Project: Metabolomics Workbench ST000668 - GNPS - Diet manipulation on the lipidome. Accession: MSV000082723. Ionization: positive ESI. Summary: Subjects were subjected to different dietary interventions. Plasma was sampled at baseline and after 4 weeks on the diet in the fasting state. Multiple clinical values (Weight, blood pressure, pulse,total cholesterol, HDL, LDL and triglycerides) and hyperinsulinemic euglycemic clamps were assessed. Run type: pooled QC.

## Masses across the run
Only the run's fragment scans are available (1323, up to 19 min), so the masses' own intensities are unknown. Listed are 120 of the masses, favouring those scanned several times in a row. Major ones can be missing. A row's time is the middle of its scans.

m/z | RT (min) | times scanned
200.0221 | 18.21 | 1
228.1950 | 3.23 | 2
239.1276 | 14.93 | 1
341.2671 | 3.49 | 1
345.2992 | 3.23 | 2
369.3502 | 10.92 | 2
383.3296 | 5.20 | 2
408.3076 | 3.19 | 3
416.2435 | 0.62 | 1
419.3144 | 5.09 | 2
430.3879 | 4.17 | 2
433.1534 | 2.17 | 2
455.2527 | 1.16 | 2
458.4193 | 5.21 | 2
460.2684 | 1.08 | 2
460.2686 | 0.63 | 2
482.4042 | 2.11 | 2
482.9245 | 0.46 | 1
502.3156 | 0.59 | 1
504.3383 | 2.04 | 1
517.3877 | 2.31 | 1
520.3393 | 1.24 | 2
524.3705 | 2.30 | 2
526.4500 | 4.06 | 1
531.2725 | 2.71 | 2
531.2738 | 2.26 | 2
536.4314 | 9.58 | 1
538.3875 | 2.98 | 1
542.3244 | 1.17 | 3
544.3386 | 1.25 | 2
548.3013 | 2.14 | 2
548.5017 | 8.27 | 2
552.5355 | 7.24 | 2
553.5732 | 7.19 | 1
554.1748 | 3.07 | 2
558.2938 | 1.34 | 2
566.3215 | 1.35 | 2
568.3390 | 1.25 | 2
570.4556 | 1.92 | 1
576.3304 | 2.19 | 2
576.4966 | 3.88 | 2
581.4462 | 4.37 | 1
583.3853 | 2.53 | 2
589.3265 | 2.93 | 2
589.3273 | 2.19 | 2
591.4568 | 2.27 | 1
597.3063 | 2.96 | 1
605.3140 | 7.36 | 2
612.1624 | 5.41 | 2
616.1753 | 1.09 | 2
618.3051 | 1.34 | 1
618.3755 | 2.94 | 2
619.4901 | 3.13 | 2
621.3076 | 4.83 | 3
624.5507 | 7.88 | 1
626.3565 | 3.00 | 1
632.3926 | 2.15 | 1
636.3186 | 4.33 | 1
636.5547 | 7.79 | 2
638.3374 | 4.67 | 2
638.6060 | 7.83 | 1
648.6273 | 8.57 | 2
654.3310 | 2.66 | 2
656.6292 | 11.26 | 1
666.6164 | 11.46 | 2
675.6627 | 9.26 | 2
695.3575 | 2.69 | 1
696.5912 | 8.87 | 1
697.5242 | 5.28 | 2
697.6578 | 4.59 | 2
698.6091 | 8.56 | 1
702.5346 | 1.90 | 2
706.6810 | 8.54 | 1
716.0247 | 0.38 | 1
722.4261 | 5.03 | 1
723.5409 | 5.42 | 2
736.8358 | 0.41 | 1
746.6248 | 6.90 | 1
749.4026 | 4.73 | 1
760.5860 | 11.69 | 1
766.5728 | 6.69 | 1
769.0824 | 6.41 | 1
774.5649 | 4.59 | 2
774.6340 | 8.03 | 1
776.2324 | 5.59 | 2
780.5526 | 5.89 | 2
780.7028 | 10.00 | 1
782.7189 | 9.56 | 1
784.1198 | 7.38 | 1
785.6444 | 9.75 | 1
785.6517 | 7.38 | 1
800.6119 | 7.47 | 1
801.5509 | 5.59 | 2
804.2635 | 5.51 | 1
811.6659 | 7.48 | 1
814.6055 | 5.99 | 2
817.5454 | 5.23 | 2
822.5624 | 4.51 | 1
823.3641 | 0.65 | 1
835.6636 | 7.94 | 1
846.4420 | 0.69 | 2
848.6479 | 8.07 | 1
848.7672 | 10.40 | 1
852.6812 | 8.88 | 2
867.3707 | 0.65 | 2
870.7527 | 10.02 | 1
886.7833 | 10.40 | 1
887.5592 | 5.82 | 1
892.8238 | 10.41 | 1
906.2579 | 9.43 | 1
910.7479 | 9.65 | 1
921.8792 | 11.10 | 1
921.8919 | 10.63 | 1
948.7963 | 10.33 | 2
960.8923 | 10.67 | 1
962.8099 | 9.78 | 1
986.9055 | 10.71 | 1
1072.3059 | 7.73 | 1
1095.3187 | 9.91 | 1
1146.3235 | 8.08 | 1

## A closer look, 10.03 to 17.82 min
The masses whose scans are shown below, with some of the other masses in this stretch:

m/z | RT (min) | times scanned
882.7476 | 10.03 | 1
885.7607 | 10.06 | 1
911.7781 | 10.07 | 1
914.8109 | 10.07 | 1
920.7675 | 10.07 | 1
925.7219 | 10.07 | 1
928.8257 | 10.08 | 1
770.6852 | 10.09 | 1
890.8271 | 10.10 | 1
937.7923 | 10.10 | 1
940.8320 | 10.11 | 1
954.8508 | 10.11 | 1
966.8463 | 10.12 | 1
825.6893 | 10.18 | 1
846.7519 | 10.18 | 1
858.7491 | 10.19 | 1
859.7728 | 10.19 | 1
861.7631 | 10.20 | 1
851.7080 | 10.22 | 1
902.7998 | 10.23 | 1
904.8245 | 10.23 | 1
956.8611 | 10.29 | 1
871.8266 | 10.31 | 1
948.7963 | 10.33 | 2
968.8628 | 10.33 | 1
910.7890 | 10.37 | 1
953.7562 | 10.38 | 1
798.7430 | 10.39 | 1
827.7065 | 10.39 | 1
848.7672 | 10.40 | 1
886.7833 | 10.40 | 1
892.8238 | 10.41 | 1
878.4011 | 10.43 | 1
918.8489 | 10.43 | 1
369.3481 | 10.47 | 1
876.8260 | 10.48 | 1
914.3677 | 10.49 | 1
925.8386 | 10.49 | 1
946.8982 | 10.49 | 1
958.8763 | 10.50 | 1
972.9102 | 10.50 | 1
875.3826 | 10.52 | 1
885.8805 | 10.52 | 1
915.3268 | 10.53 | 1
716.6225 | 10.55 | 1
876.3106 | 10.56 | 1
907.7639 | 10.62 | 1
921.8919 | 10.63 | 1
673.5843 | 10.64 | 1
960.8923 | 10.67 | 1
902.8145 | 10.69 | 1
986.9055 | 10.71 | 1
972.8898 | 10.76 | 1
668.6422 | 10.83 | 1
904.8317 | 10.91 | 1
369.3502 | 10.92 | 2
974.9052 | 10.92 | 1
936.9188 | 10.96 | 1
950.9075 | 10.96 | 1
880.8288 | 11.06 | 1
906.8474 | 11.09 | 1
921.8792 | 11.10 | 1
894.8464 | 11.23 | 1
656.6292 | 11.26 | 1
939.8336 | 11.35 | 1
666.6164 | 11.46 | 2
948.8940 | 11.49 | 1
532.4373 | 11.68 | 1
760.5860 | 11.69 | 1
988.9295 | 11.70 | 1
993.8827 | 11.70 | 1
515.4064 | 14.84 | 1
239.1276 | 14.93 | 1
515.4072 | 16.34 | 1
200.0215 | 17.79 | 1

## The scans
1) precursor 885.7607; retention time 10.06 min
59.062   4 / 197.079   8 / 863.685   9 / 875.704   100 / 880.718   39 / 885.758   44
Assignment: Best ion formula, uncertain: C55H101N2O6+. Another ion of the same compound would help confirm this. Much of the strong signal is not assigned to this ion.

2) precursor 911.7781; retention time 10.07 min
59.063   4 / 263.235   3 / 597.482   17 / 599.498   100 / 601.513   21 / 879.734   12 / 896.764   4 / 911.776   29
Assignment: Best ion formula, uncertain: C57H103N2O6+. Another ion of the same compound would help confirm this.
Peak formulas, by exact mass:
597.482 = C34H65N2O6+
601.513 = C34H69N2O6+
879.734 = C56H97NO6+•
911.776 = precursor

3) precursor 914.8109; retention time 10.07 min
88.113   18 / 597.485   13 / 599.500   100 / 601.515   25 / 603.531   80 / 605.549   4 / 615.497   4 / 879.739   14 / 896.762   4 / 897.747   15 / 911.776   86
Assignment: Ion C58H108NO6+, likely [M+NH4]+ of C58H104O6; structure open. This scan alone may not settle the call.
Peak formulas, by exact mass:
599.500 = C39H67O4+
601.515 = C39H69O4+
603.531 = C39H71O4+
615.497 = C39H67O5+

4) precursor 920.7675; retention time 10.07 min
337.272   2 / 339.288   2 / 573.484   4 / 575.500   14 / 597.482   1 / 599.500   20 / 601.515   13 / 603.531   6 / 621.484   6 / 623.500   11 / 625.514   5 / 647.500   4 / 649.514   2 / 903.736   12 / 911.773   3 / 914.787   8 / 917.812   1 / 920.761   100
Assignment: [M+NH4]+ of TG 56:8, C59H98O6 (rule-based lipid annotation).
Peak formulas, by exact mass:
337.272 = C21H37O3+
339.288 = C21H39O3+
573.484 = C37H65O4+
575.500 = C37H67O4+
599.500 = C39H67O4+
601.515 = C39H69O4+
603.531 = C39H71O4+
621.484 = C41H65O4+
623.500 = C41H67O4+
625.514 = C41H69O4+
647.500 = C43H67O4+
649.514 = C43H69O4+
903.736 = C59H99O6+
920.761 = precursor

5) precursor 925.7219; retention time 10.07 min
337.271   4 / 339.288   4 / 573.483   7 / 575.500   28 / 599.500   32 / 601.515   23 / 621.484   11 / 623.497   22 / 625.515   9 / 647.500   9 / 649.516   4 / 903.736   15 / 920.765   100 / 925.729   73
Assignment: Appears at about the same time as scan 4, and together they fit one molecule, C59H98O6, as [M+NH4]+ there and [M+Na]+ here. So this ion is probably C59H98NaO6+.
Peak formulas, by exact mass:
623.497 = C39H68NaO4+
925.729 = precursor

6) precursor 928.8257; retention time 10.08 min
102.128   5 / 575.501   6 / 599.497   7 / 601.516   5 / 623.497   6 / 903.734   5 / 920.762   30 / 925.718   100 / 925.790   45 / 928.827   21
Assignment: Best ion formula, uncertain: C59H110NO6+. This scan alone may not settle the call. Much of the strong signal is not assigned to this ion.

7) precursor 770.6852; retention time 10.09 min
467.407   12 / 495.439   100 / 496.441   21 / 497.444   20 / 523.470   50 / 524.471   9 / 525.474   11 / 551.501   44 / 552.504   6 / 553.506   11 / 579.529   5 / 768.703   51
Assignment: Best ion formula, uncertain: C46H92NO7+.
Peak formulas, by exact mass:
467.407 = C29H55O4+
495.439 = C31H59O4+
523.470 = C33H63O4+
551.501 = C35H67O4+

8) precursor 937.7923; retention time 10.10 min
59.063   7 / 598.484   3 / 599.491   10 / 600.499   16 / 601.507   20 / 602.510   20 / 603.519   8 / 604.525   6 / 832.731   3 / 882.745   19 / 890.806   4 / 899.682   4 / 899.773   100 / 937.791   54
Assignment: Best ion formula, uncertain: C59H105N2O6+. Another ion of the same compound would help confirm this.
Peak formulas, by exact mass:
599.491 = C38H65NO4+•
600.499 = C38H66NO4+
601.507 = C38H67NO4+•
602.510 = C38H68NO4+
899.773 = C56H103N2O6+
937.791 = precursor

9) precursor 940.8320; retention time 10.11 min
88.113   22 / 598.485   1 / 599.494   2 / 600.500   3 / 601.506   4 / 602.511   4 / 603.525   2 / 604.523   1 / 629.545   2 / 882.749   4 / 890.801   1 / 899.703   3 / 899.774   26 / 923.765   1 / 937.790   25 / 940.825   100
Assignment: Best ion formula, uncertain: C60H110NO6+.

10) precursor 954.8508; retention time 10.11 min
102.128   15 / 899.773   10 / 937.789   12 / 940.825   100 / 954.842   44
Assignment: Best ion formula, uncertain: C61H112NO6+.
Peak formulas, by exact mass:
940.825 = C60H110NO6+
954.842 = precursor

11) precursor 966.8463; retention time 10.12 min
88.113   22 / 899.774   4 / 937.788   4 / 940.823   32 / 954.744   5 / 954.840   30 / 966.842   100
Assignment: Best ion formula, uncertain: C62H112NO6+. This scan alone may not settle the call.

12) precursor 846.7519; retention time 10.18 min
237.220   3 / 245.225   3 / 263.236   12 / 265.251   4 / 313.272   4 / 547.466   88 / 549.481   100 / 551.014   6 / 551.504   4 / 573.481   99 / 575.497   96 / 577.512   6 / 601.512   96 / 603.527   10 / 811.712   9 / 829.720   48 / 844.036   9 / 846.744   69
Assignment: Level 3: TG 50:3 | C53H96O6 | [M+NH4]+.
Peak formulas, by exact mass:
263.236 = C18H31O+
551.504 = C35H67O4+
811.712 = C53H95O5+
846.744 = precursor

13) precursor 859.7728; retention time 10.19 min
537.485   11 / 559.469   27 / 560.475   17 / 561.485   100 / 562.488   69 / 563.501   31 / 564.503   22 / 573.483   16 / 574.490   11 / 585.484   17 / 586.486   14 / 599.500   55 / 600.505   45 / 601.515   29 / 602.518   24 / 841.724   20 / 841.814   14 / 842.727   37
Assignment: Best ion formula, uncertain: C55H103O6+.

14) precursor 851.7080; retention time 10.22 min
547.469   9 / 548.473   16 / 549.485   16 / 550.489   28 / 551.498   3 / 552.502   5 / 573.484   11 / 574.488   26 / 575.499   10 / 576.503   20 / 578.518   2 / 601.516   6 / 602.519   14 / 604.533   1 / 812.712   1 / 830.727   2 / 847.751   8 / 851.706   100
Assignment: Comes out with scan 12, and together they fit one molecule, C53H96O6, as [M+NH4]+ there and [M+Na]+ here. So this ion is probably C53H96NaO6+.

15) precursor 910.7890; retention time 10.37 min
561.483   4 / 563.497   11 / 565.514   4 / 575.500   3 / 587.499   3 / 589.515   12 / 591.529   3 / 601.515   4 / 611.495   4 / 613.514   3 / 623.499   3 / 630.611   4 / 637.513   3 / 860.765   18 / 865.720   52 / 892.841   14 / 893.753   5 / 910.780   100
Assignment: Formula: undetermined. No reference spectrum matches.

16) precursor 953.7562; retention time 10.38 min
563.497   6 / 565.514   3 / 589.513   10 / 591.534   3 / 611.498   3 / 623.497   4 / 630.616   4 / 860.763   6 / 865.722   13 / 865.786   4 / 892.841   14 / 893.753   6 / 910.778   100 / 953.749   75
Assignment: Composition C61H102NaO6+; not identified further. Another ion of the same compound would help confirm this.

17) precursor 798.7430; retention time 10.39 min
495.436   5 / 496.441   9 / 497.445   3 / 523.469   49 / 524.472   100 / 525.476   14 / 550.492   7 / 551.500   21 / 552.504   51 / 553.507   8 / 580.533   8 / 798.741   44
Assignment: Best ion formula, uncertain: C49H98NO6+. The selected precursor is its M+2 isotope peak.

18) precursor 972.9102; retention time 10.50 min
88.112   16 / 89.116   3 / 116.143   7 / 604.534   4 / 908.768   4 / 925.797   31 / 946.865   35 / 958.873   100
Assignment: By mass alone: 116.143 C7H18N+, 88.112 C5H14N+. Formula: undetermined. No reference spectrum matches.

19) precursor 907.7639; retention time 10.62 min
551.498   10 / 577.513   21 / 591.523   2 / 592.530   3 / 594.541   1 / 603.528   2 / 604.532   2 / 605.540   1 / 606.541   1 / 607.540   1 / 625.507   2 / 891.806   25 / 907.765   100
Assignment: Best ion formula, uncertain: C57H104NaO6+. Another ion of the same compound would help confirm this.
Peak formulas, by exact mass:
551.498 = C33H68NaO4+
577.513 = C35H70NaO4+
603.528 = C37H72NaO4+
907.765 = precursor

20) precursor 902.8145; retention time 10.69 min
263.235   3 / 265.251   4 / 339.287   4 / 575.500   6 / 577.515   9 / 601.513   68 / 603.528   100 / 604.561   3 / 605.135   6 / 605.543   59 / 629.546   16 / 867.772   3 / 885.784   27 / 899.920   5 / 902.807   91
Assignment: Level 3: TG 54:3 | C57H104O6 | [M+NH4]+.
Peak formulas, by exact mass:
265.251 = C18H33O+
575.500 = C37H67O4+
577.515 = C37H69O4+
629.546 = C41H73O4+
885.784 = C57H105O6+
902.807 = precursor

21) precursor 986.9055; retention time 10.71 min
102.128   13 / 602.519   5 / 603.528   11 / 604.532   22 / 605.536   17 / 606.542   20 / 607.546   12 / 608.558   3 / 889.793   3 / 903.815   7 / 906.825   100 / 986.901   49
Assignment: Best ion formula, uncertain: C63H120NO6+.
Peak formulas, by exact mass:
604.532 = C38H70NO4+
605.536 = C38H71NO4+•
606.542 = C38H72NO4+
906.825 = C60H108NO4+
986.901 = precursor

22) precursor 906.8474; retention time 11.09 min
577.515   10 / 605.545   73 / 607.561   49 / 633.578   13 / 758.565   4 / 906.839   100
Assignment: Level 3: TG 54:1 | C57H108O6 | [M+NH4]+. Sum composition; the individual chains are not resolved.
Peak formulas, by exact mass:
577.515 = C37H69O4+
607.561 = C39H75O4+
633.578 = C41H77O4+
906.839 = precursor

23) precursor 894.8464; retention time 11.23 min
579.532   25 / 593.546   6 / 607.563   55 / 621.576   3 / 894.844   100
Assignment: Lipid: TG 53:0 (C56H108O6, [M+NH4]+).
Peak formulas, by exact mass:
579.532 = C37H71O4+
593.546 = C38H73O4+
607.563 = C39H75O4+
894.844 = precursor

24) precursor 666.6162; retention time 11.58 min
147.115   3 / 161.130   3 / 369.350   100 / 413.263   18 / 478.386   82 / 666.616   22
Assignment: CE 18:2, C45H76O2, [M+NH4]+; cholesteryl ester by its class-specific fragments.
Peak formulas, by exact mass:
369.350 = C27H45+
666.616 = precursor

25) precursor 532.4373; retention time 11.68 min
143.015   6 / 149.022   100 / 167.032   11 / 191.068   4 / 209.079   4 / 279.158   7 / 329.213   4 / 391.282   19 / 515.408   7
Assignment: Tentative formulas, best first: C30H62NO4S+ 0.17. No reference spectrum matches.

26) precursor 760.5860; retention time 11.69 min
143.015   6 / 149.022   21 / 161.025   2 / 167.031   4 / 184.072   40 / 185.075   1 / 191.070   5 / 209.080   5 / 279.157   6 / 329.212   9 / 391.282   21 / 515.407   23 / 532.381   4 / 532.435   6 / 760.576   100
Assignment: PC 34:1, C42H82NO8P, [M+H]+; phosphatidylcholine by its class-specific fragments.
Peak formulas, by exact mass:
149.022 = C8H5O3+
191.070 = C11H11O3+
209.080 = C11H13O4+
279.157 = C16H23O4+
391.282 = C24H39O4+
760.576 = precursor

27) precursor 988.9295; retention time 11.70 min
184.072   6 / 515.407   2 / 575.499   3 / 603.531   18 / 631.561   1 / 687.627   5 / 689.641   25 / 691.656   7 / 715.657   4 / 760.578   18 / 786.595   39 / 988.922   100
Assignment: Best ion formula, uncertain: C63H122NO6+. This scan alone may not settle the call.
Peak formulas, by exact mass:
515.407 = C33H55O4+
575.499 = C37H67O4+
603.531 = C39H71O4+
687.627 = C45H83O4+
689.641 = C45H85O4+
691.656 = C45H87O4+
715.657 = C47H87O4+
988.922 = precursor

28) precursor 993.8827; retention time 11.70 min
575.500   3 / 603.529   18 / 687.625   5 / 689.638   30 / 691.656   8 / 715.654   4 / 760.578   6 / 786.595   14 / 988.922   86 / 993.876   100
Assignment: Best ion formula, uncertain: C63H118NaO6+. Another ion of the same compound would help confirm this.

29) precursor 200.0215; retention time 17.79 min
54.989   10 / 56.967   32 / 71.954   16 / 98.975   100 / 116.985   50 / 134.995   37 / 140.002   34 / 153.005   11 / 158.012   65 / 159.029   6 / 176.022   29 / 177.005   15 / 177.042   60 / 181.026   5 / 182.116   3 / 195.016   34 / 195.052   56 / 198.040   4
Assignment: Probably not a sample metabolite as such: calcium adduct ion, CaC6H10NO4+.

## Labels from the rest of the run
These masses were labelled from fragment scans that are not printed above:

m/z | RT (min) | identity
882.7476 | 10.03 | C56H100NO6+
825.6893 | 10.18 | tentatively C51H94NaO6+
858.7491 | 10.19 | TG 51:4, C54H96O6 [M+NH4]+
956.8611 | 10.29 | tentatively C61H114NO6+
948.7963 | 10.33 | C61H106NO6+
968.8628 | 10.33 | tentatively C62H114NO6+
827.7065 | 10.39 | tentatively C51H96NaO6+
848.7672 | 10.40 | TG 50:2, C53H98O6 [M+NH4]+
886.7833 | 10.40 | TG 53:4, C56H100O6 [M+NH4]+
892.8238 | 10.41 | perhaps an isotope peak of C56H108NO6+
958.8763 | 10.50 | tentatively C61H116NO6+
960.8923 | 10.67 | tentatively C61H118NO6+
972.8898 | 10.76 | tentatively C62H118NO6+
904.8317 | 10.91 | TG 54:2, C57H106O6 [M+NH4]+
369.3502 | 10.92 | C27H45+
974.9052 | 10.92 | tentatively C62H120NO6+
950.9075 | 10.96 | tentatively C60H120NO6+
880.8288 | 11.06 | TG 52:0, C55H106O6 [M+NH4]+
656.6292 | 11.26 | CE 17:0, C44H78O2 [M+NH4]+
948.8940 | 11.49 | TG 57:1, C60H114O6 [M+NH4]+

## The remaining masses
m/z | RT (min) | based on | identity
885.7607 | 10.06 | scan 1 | tentatively C55H101N2O6+ (the spectrum may be mixed)
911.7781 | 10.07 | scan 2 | tentatively C57H103N2O6+
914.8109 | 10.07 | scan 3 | probably C58H104O6 [M+NH4]+
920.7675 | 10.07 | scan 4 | TG 56:8, C59H98O6 [M+NH4]+
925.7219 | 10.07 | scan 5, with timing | probably [M+Na]+ of the molecule that gives 920.7675 (TG 56:8)
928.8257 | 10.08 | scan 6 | tentatively C59H110NO6+ (the spectrum may be mixed)
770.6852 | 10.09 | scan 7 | tentatively C46H92NO7+
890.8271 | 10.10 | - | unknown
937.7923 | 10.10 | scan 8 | tentatively C59H105N2O6+
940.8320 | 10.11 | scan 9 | tentatively C60H110NO6+
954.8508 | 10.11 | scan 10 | tentatively C61H112NO6+
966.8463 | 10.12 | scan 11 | tentatively C62H112NO6+
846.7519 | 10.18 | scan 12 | TG 50:3, C53H96O6 [M+NH4]+
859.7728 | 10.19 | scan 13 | tentatively C55H103O6+
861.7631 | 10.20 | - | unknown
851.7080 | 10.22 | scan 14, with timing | probably [M+Na]+ of the molecule that gives 846.7519 (TG 50:3)
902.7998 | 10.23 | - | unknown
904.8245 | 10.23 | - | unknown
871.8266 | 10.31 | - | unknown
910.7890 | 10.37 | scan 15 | unknown
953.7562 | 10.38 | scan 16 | probably C61H102NaO6+
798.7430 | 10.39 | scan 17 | perhaps an isotope peak of C49H98NO6+
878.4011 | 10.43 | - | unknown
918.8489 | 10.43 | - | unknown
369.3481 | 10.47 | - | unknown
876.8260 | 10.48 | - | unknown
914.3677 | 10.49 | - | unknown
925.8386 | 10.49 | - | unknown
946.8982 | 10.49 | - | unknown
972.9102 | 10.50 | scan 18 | unknown
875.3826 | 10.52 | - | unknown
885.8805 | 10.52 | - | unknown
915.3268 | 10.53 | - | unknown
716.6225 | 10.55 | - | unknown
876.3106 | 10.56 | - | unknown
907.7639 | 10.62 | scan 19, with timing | probably [M+Na]+ of the molecule that gives 902.8145 (TG 54:3)
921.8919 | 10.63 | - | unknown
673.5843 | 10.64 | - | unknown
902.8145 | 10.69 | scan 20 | TG 54:3, C57H104O6 [M+NH4]+
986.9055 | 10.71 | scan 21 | tentatively C63H120NO6+
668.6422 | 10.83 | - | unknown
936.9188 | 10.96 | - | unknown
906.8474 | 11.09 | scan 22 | TG 54:1, C57H108O6 [M+NH4]+
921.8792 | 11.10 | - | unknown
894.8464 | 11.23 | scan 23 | TG 53:0, C56H108O6 [M+NH4]+
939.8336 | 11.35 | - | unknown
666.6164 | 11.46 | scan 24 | CE 18:2, C45H76O2 [M+NH4]+
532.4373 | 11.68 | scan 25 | unknown
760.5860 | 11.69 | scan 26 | PC 34:1, C42H82NO8P [M+H]+
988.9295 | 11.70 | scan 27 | tentatively C63H122NO6+
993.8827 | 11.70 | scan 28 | tentatively C63H118NaO6+
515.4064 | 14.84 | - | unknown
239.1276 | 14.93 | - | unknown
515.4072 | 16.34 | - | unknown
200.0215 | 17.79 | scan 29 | probably a calcium adduct ion

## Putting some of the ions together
- At 10.07 min, 2 masses probably come from one molecule, TG 56:8 (C59H98O6): 920.7675 [M+NH4]+ and 925.7219 [M+Na]+.
- At 10.18 min, 2 masses probably come from one molecule, TG 50:3 (C53H96O6): 846.7519 [M+NH4]+ and 851.7080 [M+Na]+.
- At 10.69 min, 2 masses probably come from one molecule, TG 54:3 (C57H104O6): 902.8145 [M+NH4]+ and 907.7639 [M+Na]+.